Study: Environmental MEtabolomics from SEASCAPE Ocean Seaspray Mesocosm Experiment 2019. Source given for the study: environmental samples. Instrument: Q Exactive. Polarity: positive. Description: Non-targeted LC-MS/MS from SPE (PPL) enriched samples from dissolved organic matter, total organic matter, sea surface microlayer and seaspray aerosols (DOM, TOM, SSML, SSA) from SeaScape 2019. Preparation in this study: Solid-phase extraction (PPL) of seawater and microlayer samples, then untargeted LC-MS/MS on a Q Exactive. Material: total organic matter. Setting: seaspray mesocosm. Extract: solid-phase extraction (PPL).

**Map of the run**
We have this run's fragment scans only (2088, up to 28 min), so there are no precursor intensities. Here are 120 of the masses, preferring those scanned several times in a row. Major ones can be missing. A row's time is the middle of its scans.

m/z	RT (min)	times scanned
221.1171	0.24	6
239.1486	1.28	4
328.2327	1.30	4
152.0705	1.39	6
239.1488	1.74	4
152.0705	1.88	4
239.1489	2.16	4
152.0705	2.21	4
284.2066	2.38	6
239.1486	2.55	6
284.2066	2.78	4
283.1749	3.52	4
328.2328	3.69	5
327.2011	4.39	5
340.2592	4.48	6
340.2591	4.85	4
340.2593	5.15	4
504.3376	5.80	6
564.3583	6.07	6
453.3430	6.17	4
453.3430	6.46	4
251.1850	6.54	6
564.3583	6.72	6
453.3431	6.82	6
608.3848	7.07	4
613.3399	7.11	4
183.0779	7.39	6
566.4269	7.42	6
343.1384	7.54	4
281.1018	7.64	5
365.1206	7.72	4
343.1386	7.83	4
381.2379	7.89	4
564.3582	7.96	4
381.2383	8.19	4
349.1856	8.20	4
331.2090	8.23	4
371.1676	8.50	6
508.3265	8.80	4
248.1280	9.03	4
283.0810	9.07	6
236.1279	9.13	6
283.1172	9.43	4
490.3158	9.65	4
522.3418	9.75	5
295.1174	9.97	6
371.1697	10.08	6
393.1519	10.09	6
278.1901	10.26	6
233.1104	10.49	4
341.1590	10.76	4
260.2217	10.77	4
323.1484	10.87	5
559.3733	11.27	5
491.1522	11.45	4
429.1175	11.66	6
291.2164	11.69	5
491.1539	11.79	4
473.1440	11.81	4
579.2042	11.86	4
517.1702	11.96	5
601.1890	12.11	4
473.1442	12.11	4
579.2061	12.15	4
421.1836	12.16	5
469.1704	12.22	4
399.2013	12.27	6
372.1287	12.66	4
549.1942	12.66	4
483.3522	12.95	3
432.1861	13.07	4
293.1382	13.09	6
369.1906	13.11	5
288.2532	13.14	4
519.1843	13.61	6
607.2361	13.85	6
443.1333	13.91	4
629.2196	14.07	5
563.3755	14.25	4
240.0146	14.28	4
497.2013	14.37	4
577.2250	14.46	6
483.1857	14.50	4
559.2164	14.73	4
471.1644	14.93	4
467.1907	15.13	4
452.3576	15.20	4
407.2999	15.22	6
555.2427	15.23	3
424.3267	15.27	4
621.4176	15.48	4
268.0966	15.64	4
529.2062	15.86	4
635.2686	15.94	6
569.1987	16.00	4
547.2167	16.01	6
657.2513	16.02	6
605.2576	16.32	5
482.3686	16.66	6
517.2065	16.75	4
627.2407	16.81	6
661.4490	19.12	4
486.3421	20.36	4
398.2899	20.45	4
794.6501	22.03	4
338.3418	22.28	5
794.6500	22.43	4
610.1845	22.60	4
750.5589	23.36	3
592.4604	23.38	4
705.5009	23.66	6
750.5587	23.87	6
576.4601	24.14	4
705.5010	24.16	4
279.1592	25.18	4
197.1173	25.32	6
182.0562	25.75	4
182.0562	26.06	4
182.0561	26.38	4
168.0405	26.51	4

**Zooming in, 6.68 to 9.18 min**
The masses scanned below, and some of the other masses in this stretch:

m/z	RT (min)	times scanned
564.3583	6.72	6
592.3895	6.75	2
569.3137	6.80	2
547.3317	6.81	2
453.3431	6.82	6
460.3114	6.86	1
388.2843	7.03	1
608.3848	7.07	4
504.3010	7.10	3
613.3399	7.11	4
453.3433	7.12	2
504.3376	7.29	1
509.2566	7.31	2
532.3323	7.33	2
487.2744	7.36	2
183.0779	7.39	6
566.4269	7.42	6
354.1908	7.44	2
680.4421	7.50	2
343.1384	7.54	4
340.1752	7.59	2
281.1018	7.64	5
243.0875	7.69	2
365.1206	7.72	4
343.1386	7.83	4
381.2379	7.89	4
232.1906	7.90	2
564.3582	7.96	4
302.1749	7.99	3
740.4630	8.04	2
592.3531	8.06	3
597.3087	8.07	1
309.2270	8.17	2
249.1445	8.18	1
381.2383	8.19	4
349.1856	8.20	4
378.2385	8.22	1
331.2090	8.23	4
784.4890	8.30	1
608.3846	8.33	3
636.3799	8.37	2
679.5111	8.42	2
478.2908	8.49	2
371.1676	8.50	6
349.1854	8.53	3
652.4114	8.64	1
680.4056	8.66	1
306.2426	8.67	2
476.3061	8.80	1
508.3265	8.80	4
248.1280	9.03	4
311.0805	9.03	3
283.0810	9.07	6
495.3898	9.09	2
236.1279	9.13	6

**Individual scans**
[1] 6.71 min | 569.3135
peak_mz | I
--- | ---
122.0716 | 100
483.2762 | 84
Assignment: [M+Na]+ of C24H50O13: dodecaethylene glycol, OCCOCCOCCOCCOCCOCCOCCOCCOCCOCCOCCOCCO. Estimated probability 0.90. Class: Organooxygen compounds. This ion alone may not settle the call.
Peak formulas, by exact mass: 122.0716 = C8H10O+•

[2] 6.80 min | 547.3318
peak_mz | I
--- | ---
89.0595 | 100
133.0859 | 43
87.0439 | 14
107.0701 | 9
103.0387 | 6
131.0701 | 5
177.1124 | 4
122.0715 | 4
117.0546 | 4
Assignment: Appears at about the same time as scan 1, and together they fit one molecule, C24H50O13, as [M+Na]+ there and [M+H]+ here. Likely dodecaethylene glycol, OCCOCCOCCOCCOCCOCCOCCOCCOCCOCCOCCOCCO (C24H50O13, [M+H]+). Estimated probability 0.84.
Peak formulas, by exact mass: 177.1124 = C8H17O4+; 133.0859 = C6H13O3+; 131.0701 = C6H11O3+; 107.0701 = C4H11O3+; 103.0387 = C4H7O3+; 89.0595 = C4H9O2+; 87.0439 = C4H7O2+
Possible structures for C24H50O13 [M+H]+ (probability): dodecaethylene glycol, OCCOCCOCCOCCOCCOCCOCCOCCOCCOCCOCCOCCO 84%; other 16%

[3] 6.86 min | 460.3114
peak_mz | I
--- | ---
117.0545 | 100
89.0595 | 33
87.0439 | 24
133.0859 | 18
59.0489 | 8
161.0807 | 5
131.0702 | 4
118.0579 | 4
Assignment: C20H46NO10+; most likely C20H42O10 as [M+NH4]+. No structure assigned. Estimated probability 0.84.
Peak formulas, by exact mass: 161.0807 = C7H13O4+; 133.0859 = C6H13O3+; 131.0702 = C6H11O3+; 117.0545 = C5H9O3+; 89.0595 = C4H9O2+; 87.0439 = C4H7O2+; 59.0489 = C3H7O+

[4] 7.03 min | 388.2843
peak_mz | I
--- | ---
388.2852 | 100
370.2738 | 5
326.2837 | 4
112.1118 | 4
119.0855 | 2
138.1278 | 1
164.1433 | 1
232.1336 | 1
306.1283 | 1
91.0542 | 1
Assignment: Ion formula C24H38NO3+; adduct and structure open. Estimated probability 1.00.
Peak formulas, by exact mass: 388.2852 = C24H38NO3+ precursor; 370.2738 = C24H36NO2+ loss of H2O; 326.2837 = C23H36N+ loss of CH2O3; 232.1336 = C14H18NO2+; 164.1433 = C11H18N+; 138.1278 = C9H16N+; 119.0855 = C9H11+; 112.1118 = C7H14N+; 91.0542 = C7H7+

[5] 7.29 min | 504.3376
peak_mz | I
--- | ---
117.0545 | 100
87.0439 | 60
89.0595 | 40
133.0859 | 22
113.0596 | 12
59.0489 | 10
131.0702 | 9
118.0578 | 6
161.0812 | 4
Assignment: C22H50NO11+; most likely C22H46O11 as [M+NH4]+. No structure assigned. Estimated probability 0.93. Class: Organooxygen compounds.
Peak formulas, by exact mass: 161.0812 = C7H13O4+; 133.0859 = C6H13O3+; 131.0702 = C6H11O3+; 117.0545 = C5H9O3+; 113.0596 = C6H9O2+; 89.0595 = C4H9O2+; 87.0439 = C4H7O2+; 59.0489 = C3H7O+
Possible structures for C22H46O11 [M+NH4]+ (probability): CC(O)COC(C)COCCOCCOCCOCCOCCOCCOCCOCCO (in silico) 9%; CC(CO)OCC(C)OCCOCCOCCOCCOCCOCCOCCOCCO (in silico) 5%; other 86%

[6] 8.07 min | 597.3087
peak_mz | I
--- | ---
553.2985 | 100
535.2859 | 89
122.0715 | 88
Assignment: Ion formula C25H50NaO14+; adduct and structure open. This ion alone may not settle the call.

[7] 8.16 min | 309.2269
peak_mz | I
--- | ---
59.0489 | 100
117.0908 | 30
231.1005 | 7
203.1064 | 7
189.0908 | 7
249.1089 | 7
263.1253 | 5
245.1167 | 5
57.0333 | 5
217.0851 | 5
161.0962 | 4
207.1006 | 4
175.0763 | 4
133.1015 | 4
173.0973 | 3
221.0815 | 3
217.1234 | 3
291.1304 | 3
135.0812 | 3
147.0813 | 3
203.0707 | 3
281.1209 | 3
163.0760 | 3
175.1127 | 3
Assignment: C15H33O6+; most likely C15H32O6 as [M+H]+. No structure assigned. Estimated probability 0.90.
Peak formulas, by exact mass: 161.0962 = C11H13O+; 117.0908 = C6H13O2+; 59.0489 = C3H7O+; 57.0333 = C3H5O+
Possible structures for C15H32O6 [M+H]+ (probability): PPG (5), CC(O)COC(C)COC(C)COC(C)COC(C)CO 24%; other 76%

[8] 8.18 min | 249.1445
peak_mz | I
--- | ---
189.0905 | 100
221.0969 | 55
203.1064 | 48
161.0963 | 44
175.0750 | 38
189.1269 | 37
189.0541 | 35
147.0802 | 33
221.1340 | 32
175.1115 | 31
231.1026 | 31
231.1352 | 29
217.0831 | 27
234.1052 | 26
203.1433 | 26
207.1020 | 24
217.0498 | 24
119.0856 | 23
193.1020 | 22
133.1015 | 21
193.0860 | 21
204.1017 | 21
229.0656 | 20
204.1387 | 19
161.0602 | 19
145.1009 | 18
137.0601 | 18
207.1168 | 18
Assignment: Tentative composition C10H21N2O5+. This scan alone may not settle the call.

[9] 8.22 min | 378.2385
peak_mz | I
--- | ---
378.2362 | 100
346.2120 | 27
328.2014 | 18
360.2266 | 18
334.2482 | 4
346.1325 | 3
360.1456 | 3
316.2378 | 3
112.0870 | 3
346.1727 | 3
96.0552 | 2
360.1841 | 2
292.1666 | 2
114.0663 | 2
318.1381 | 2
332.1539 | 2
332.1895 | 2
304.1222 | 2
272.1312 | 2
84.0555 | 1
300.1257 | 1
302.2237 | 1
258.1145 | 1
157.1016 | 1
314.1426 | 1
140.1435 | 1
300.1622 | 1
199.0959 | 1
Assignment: C20H32N3O4+; most likely C20H31N3O4 as [M+H]+. No structure assigned. Estimated probability 0.90.
Peak formulas, by exact mass: 378.2362 = C20H32N3O4+ precursor; 346.2120 = C19H28N3O3+ loss of CH4O; 334.2482 = C19H32N3O2+ loss of CO2; 328.2014 = C19H26N3O2+; 316.2378 = C19H30N3O+ loss of CH2O3; 199.0959 = C10H15O4+; 157.1016 = C12H13+; 140.1435 = C9H18N+; 114.0663 = C4H8N3O+; 112.0870 = C5H10N3+; 96.0552 = C4H6N3+; 84.0555 = C3H6N3+
Possible structures for C20H31N3O4 [M+H]+ (probability): COCC1(O)CC23C(=C1C(=O)O)CC(CCC2C)C31CCCN(C(=N)N)C1 (in silico) 11%; other 89%

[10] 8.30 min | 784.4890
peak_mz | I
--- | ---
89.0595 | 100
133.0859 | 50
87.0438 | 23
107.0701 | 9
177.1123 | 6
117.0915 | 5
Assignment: Likely HO-PEG17-OH, OCCOCCOCCOCCOCCOCCOCCOCCOCCOCCOCCOCCOCCOCCOCCOCCOCCO (C34H70O18, [M+NH4]+). Estimated probability 0.87.
Peak formulas, by exact mass: 177.1123 = C8H17O4+; 133.0859 = C6H13O3+; 117.0915 = C6H13O2+; 107.0701 = C4H11O3+; 89.0595 = C4H9O2+; 87.0438 = C4H7O2+
Possible structures for C34H70O18 [M+NH4]+ (probability): HO-PEG17-OH, OCCOCCOCCOCCOCCOCCOCCOCCOCCOCCOCCOCCOCCOCCOCCOCCOCCO 87%; other 13%

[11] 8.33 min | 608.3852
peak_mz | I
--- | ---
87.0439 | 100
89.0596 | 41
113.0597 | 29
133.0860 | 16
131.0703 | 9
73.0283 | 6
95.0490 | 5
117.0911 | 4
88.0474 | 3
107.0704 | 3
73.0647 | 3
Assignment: Likely HO-PEG13-OH, OCCOCCOCCOCCOCCOCCOCCOCCOCCOCCOCCOCCOCCO (C26H54O14, [M+NH4]+). Estimated probability 0.78.
Peak formulas, by exact mass: 133.0860 = C6H13O3+; 131.0703 = C6H11O3+; 113.0597 = C6H9O2+; 95.0490 = C6H7O+; 89.0596 = C4H9O2+; 87.0439 = C4H7O2+; 73.0283 = C3H5O2+
Possible structures for C26H54O14 [M+NH4]+ (probability): HO-PEG13-OH, OCCOCCOCCOCCOCCOCCOCCOCCOCCOCCOCCOCCOCCO 78%; other 22%

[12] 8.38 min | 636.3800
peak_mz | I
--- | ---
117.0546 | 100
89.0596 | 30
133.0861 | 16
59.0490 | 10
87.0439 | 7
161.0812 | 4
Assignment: Likely COC(=O)COCCOCCOCCOCCOCCOCCOCCOCCOCCOCCOCCOCCO (C27H54O15, [M+NH4]+). Estimated probability 0.74.
Peak formulas, by exact mass: 161.0812 = C7H13O4+; 133.0861 = C6H13O3+; 117.0546 = C5H9O3+; 89.0596 = C4H9O2+; 87.0439 = C4H7O2+; 59.0490 = C3H7O+
Possible structures for C27H54O15 [M+NH4]+ (probability): COC(=O)COCCOCCOCCOCCOCCOCCOCCOCCOCCOCCOCCOCCO 74%; O=C(O)CCOCCOCCOCCOCCOCCOCCOCCOCCOCCOCCOCCOCCO 6%; other 20%

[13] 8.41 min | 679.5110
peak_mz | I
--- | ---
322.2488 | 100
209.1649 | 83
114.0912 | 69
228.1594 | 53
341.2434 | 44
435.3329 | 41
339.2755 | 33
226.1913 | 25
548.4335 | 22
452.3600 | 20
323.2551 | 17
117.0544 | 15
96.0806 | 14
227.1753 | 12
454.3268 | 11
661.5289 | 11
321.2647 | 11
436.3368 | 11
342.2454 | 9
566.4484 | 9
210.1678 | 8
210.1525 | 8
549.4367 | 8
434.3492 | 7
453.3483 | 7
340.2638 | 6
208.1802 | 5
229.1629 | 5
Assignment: Tentative composition C36H67N6O6+. This scan alone may not settle the call. Estimated probability 0.79.
Peak formulas, by exact mass: 548.4335 = C34H54N5O+; 454.3268 = C24H44N3O5+; 452.3600 = C24H46N5O3+; 435.3329 = C24H43N4O3+; 434.3492 = C24H44N5O2+; 341.2434 = C18H33N2O4+; 340.2638 = C23H34NO+; 339.2755 = C18H35N4O2+; 322.2488 = C18H32N3O2+; 321.2647 = C18H33N4O+; 228.1594 = C12H22NO3+; 227.1753 = C12H23N2O2+; 226.1913 = C12H24N3O+; 209.1649 = C12H21N2O+; 208.1802 = C12H22N3+; 117.0544 = C5H9O3+; 114.0912 = C6H12NO+; 96.0806 = C6H10N+

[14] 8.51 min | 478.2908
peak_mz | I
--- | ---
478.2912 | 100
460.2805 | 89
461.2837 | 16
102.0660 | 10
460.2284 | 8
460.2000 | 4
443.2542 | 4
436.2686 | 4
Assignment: C25H40N3O6+; most likely C25H39N3O6 as [M+H]+. No structure assigned. Estimated probability 0.87.
Peak formulas, by exact mass: 478.2912 = C25H40N3O6+ precursor; 460.2805 = C25H38N3O5+ loss of H2O; 443.2542 = C25H35N2O5+ loss of H2O + NH3; 436.2686 = C24H38NO6+ loss of CH2N2; 102.0660 = C3H8N3O+

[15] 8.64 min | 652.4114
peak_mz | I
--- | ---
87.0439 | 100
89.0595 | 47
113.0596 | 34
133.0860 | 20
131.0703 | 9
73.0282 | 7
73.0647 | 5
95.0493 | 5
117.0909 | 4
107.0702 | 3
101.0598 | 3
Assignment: Tentatively HO-PEG14-OH, OCCOCCOCCOCCOCCOCCOCCOCCOCCOCCOCCOCCOCCOCCO (C28H58O15, [M+NH4]+). Estimated probability 0.68. Class: Organooxygen compounds.
Peak formulas, by exact mass: 133.0860 = C6H13O3+; 131.0703 = C6H11O3+; 117.0909 = C6H13O2+; 113.0596 = C6H9O2+; 95.0493 = C6H7O+; 89.0595 = C4H9O2+; 87.0439 = C4H7O2+; 73.0647 = C4H9O+; 73.0282 = C3H5O2+
Possible structures for C28H58O15 [M+NH4]+ (probability): HO-PEG14-OH, OCCOCCOCCOCCOCCOCCOCCOCCOCCOCCOCCOCCOCCOCCO 68%; other 32%

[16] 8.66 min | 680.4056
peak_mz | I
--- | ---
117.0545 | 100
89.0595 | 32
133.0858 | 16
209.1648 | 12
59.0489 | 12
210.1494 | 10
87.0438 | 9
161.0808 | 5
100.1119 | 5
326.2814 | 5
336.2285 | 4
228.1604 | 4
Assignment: Tentatively COC(=O)COCCOCCOCCOCCOCCOCCOCCOCCOCCOCCOCCOCCOCCO (C29H58O16, [M+NH4]+). Estimated probability 0.66.
Peak formulas, by exact mass: 210.1494 = C12H20NO2+; 161.0808 = C7H13O4+; 133.0858 = C6H13O3+; 117.0545 = C5H9O3+; 89.0595 = C4H9O2+; 87.0438 = C4H7O2+; 59.0489 = C3H7O+
Possible structures for C29H58O16 [M+NH4]+ (probability): COC(=O)COCCOCCOCCOCCOCCOCCOCCOCCOCCOCCOCCOCCOCCO 66%; O=C(O)CCOCCOCCOCCOCCOCCOCCOCCOCCOCCOCCOCCOCCOCCO 3%; other 31%

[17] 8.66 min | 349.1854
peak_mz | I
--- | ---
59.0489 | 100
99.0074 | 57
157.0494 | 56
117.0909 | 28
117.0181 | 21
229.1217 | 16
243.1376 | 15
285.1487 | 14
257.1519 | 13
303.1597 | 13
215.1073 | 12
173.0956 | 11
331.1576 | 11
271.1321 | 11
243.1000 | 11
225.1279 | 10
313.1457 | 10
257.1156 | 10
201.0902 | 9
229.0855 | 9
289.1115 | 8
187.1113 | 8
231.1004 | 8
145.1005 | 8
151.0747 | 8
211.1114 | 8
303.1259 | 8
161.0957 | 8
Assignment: C16H29O8+; most likely C16H28O8 as [M+H]+. No structure assigned. Estimated probability 0.90.
Peak formulas, by exact mass: 231.1004 = C14H15O3+; 229.1217 = C15H17O2+; 215.1073 = C14H15O2+; 201.0902 = C13H13O2+; 187.1113 = C13H15O+; 173.0956 = C12H13O+; 161.0957 = C11H13O+; 157.0494 = C7H9O4+; 151.0747 = C9H11O2+; 145.1005 = C11H13+; 117.0909 = C6H13O2+; 117.0181 = C4H5O4+; 99.0074 = C4H3O3+; 59.0489 = C3H7O+

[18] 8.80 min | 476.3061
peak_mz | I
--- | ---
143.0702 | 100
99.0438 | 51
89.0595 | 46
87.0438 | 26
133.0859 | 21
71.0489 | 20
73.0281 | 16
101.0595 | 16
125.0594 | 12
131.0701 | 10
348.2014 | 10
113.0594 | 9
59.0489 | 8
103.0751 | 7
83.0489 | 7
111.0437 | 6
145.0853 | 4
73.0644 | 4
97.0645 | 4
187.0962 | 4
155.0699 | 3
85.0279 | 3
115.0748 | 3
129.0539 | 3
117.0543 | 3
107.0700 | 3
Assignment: C20H46NO11+; most likely C20H42O11 as [M+NH4]+. No structure assigned. Estimated probability 0.81.
Peak formulas, by exact mass: 145.0853 = C7H13O3+; 143.0702 = C7H11O3+; 133.0859 = C6H13O3+; 131.0701 = C6H11O3+; 125.0594 = C7H9O2+; 113.0594 = C6H9O2+; 111.0437 = C6H7O2+; 103.0751 = C5H11O2+; 101.0595 = C5H9O2+; 99.0438 = C5H7O2+; 89.0595 = C4H9O2+; 87.0438 = C4H7O2+; 83.0489 = C5H7O+; 73.0644 = C4H9O+; 73.0281 = C3H5O2+; 71.0489 = C4H7O+; 59.0489 = C3H7O+
Possible structures for C20H42O11 [M+NH4]+ (probability): decaethylene glycol, OCCOCCOCCOCCOCCOCCOCCOCCOCCOCCO 12%; other 88%

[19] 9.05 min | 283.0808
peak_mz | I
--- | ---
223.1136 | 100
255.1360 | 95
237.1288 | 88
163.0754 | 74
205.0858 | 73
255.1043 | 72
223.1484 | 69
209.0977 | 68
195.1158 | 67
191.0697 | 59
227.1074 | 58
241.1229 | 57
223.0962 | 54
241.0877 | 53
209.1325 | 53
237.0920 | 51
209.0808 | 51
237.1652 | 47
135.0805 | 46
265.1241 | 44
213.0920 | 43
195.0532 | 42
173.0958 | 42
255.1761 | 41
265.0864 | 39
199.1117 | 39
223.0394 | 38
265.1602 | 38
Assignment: Ion formula C13H15O7+; adduct and structure open. This scan alone may not settle the call.

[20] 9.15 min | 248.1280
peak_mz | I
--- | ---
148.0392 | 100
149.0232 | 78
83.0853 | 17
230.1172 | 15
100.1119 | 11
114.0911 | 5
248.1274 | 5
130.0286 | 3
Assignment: Likely 2-(cyclohexylcarbamoyl)benzoic acid, O=C(O)c1ccccc1C(=O)NC1CCCCC1 (C14H17NO3, [M+H]+). Estimated probability 0.76.
Peak formulas, by exact mass: 248.1274 = C14H18NO3+ precursor; 230.1172 = C14H16NO2+ loss of H2O; 149.0232 = C8H5O3+ loss of C6H13N; 148.0392 = C8H6NO2+; 114.0911 = C6H12NO+; 100.1119 = C6H14N+; 83.0853 = C6H11+
Possible structures for C14H17NO3 [M+H]+ (probability): 2-(cyclohexylcarbamoyl)benzoic acid, O=C(O)c1ccccc1C(=O)NC1CCCCC1 76%; other 24%

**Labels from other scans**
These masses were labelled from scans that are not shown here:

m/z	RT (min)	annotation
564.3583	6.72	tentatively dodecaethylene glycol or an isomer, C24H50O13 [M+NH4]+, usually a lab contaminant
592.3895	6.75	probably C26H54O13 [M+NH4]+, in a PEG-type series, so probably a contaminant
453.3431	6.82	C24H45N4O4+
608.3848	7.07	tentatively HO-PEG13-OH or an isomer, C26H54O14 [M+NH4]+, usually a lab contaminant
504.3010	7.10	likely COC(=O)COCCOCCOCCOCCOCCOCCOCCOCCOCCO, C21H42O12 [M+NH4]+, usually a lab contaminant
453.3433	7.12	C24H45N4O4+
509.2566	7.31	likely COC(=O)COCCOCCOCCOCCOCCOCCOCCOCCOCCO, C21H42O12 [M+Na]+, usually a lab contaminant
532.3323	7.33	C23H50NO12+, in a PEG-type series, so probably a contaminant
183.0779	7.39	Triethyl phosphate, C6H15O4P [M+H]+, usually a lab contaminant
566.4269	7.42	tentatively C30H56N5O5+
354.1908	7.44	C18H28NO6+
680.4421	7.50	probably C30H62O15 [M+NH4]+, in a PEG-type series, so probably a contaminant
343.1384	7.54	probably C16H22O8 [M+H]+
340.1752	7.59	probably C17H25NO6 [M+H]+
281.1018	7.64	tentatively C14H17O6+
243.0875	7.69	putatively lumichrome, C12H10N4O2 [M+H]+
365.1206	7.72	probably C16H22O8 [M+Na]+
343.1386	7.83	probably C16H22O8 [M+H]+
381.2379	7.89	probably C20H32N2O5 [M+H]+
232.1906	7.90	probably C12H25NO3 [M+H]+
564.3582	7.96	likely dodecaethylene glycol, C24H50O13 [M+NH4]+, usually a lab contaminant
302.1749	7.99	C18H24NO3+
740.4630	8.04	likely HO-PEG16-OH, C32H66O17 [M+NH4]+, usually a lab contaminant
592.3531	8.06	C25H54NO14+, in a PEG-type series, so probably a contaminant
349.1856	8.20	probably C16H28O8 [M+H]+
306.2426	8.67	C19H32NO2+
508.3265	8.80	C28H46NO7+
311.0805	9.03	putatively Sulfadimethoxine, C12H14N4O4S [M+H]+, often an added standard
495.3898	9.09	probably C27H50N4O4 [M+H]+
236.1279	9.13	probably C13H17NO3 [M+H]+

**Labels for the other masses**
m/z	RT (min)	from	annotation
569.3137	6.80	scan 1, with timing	probably [M+Na]+ of the molecule that gives 547.3317 (likely dodecaethylene glycol), usually a lab contaminant
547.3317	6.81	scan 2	likely dodecaethylene glycol, C24H50O13 [M+H]+, usually a lab contaminant
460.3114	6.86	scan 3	probably C20H42O10 [M+NH4]+, in a PEG-type series, so probably a contaminant
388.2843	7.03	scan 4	C24H38NO3+
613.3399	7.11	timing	probably [M+Na]+ of the molecule that gives 608.3848 (tentatively HO-PEG13-OH or an isomer), usually a lab contaminant
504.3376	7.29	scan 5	probably C22H46O11 [M+NH4]+, in a PEG-type series, so probably a contaminant
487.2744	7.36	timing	probably [M+H]+ of the molecule that gives 509.2566 (likely COC(=O)COCCOCCOCCOCCOCCOCCOCCOCCOCCO), usually a lab contaminant
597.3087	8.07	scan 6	probably C25H50NaO14+
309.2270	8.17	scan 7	probably C15H32O6 [M+H]+
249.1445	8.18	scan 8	tentatively C10H21N2O5+
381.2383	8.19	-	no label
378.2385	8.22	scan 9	probably C20H31N3O4 [M+H]+
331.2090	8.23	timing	probably [M+Na]+ of the molecule that gives 309.2270 (C15H32O6)
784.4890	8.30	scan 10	likely HO-PEG17-OH, C34H70O18 [M+NH4]+, usually a lab contaminant
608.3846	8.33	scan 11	likely HO-PEG13-OH, C26H54O14 [M+NH4]+, usually a lab contaminant
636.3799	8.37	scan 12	likely COC(=O)COCCOCCOCCOCCOCCOCCOCCOCCOCCOCCOCCOCCO, C27H54O15 [M+NH4]+, usually a lab contaminant
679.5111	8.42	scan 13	tentatively C36H67N6O6+
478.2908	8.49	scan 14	probably C25H39N3O6 [M+H]+
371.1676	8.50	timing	probably [M+Na]+ of the molecule that gives 349.1854 (C16H28O8)
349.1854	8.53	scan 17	probably C16H28O8 [M+H]+
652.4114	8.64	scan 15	tentatively HO-PEG14-OH, C28H58O15 [M+NH4]+, usually a lab contaminant
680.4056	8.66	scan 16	tentatively COC(=O)COCCOCCOCCOCCOCCOCCOCCOCCOCCOCCOCCOCCOCCO, C29H58O16 [M+NH4]+, usually a lab contaminant
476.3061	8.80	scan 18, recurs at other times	probably C20H42O11 [M+NH4]+ (perhaps background, or a peak's tail)
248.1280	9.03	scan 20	likely 2-(cyclohexylcarbamoyl)benzoic acid, C14H17NO3 [M+H]+
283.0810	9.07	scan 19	probably C13H15O7+

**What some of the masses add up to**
- At 6.81 min, 2 masses probably come from one molecule, likely dodecaethylene glycol (C24H50O13), usually a lab contaminant: 547.3317 [M+H]+ and 569.3137 [M+Na]+.
- At 7.07 min, 2 masses probably come from one molecule, tentatively HO-PEG13-OH or an isomer (C26H54O14), usually a lab contaminant: 608.3848 [M+NH4]+ and 613.3399 [M+Na]+.
- At 7.31 min, 2 masses probably come from one molecule, likely COC(=O)COCCOCCOCCOCCOCCOCCOCCOCCOCCO (C21H42O12), usually a lab contaminant: 509.2566 [M+Na]+ and 487.2744 [M+H]+.
- At 8.17 min, 2 masses probably come from one molecule, C15H32O6: 309.2270 [M+H]+ and 331.2090 [M+Na]+.
- At 8.53 min, 2 masses probably come from one molecule, C16H28O8: 349.1854 [M+H]+ and 371.1676 [M+Na]+.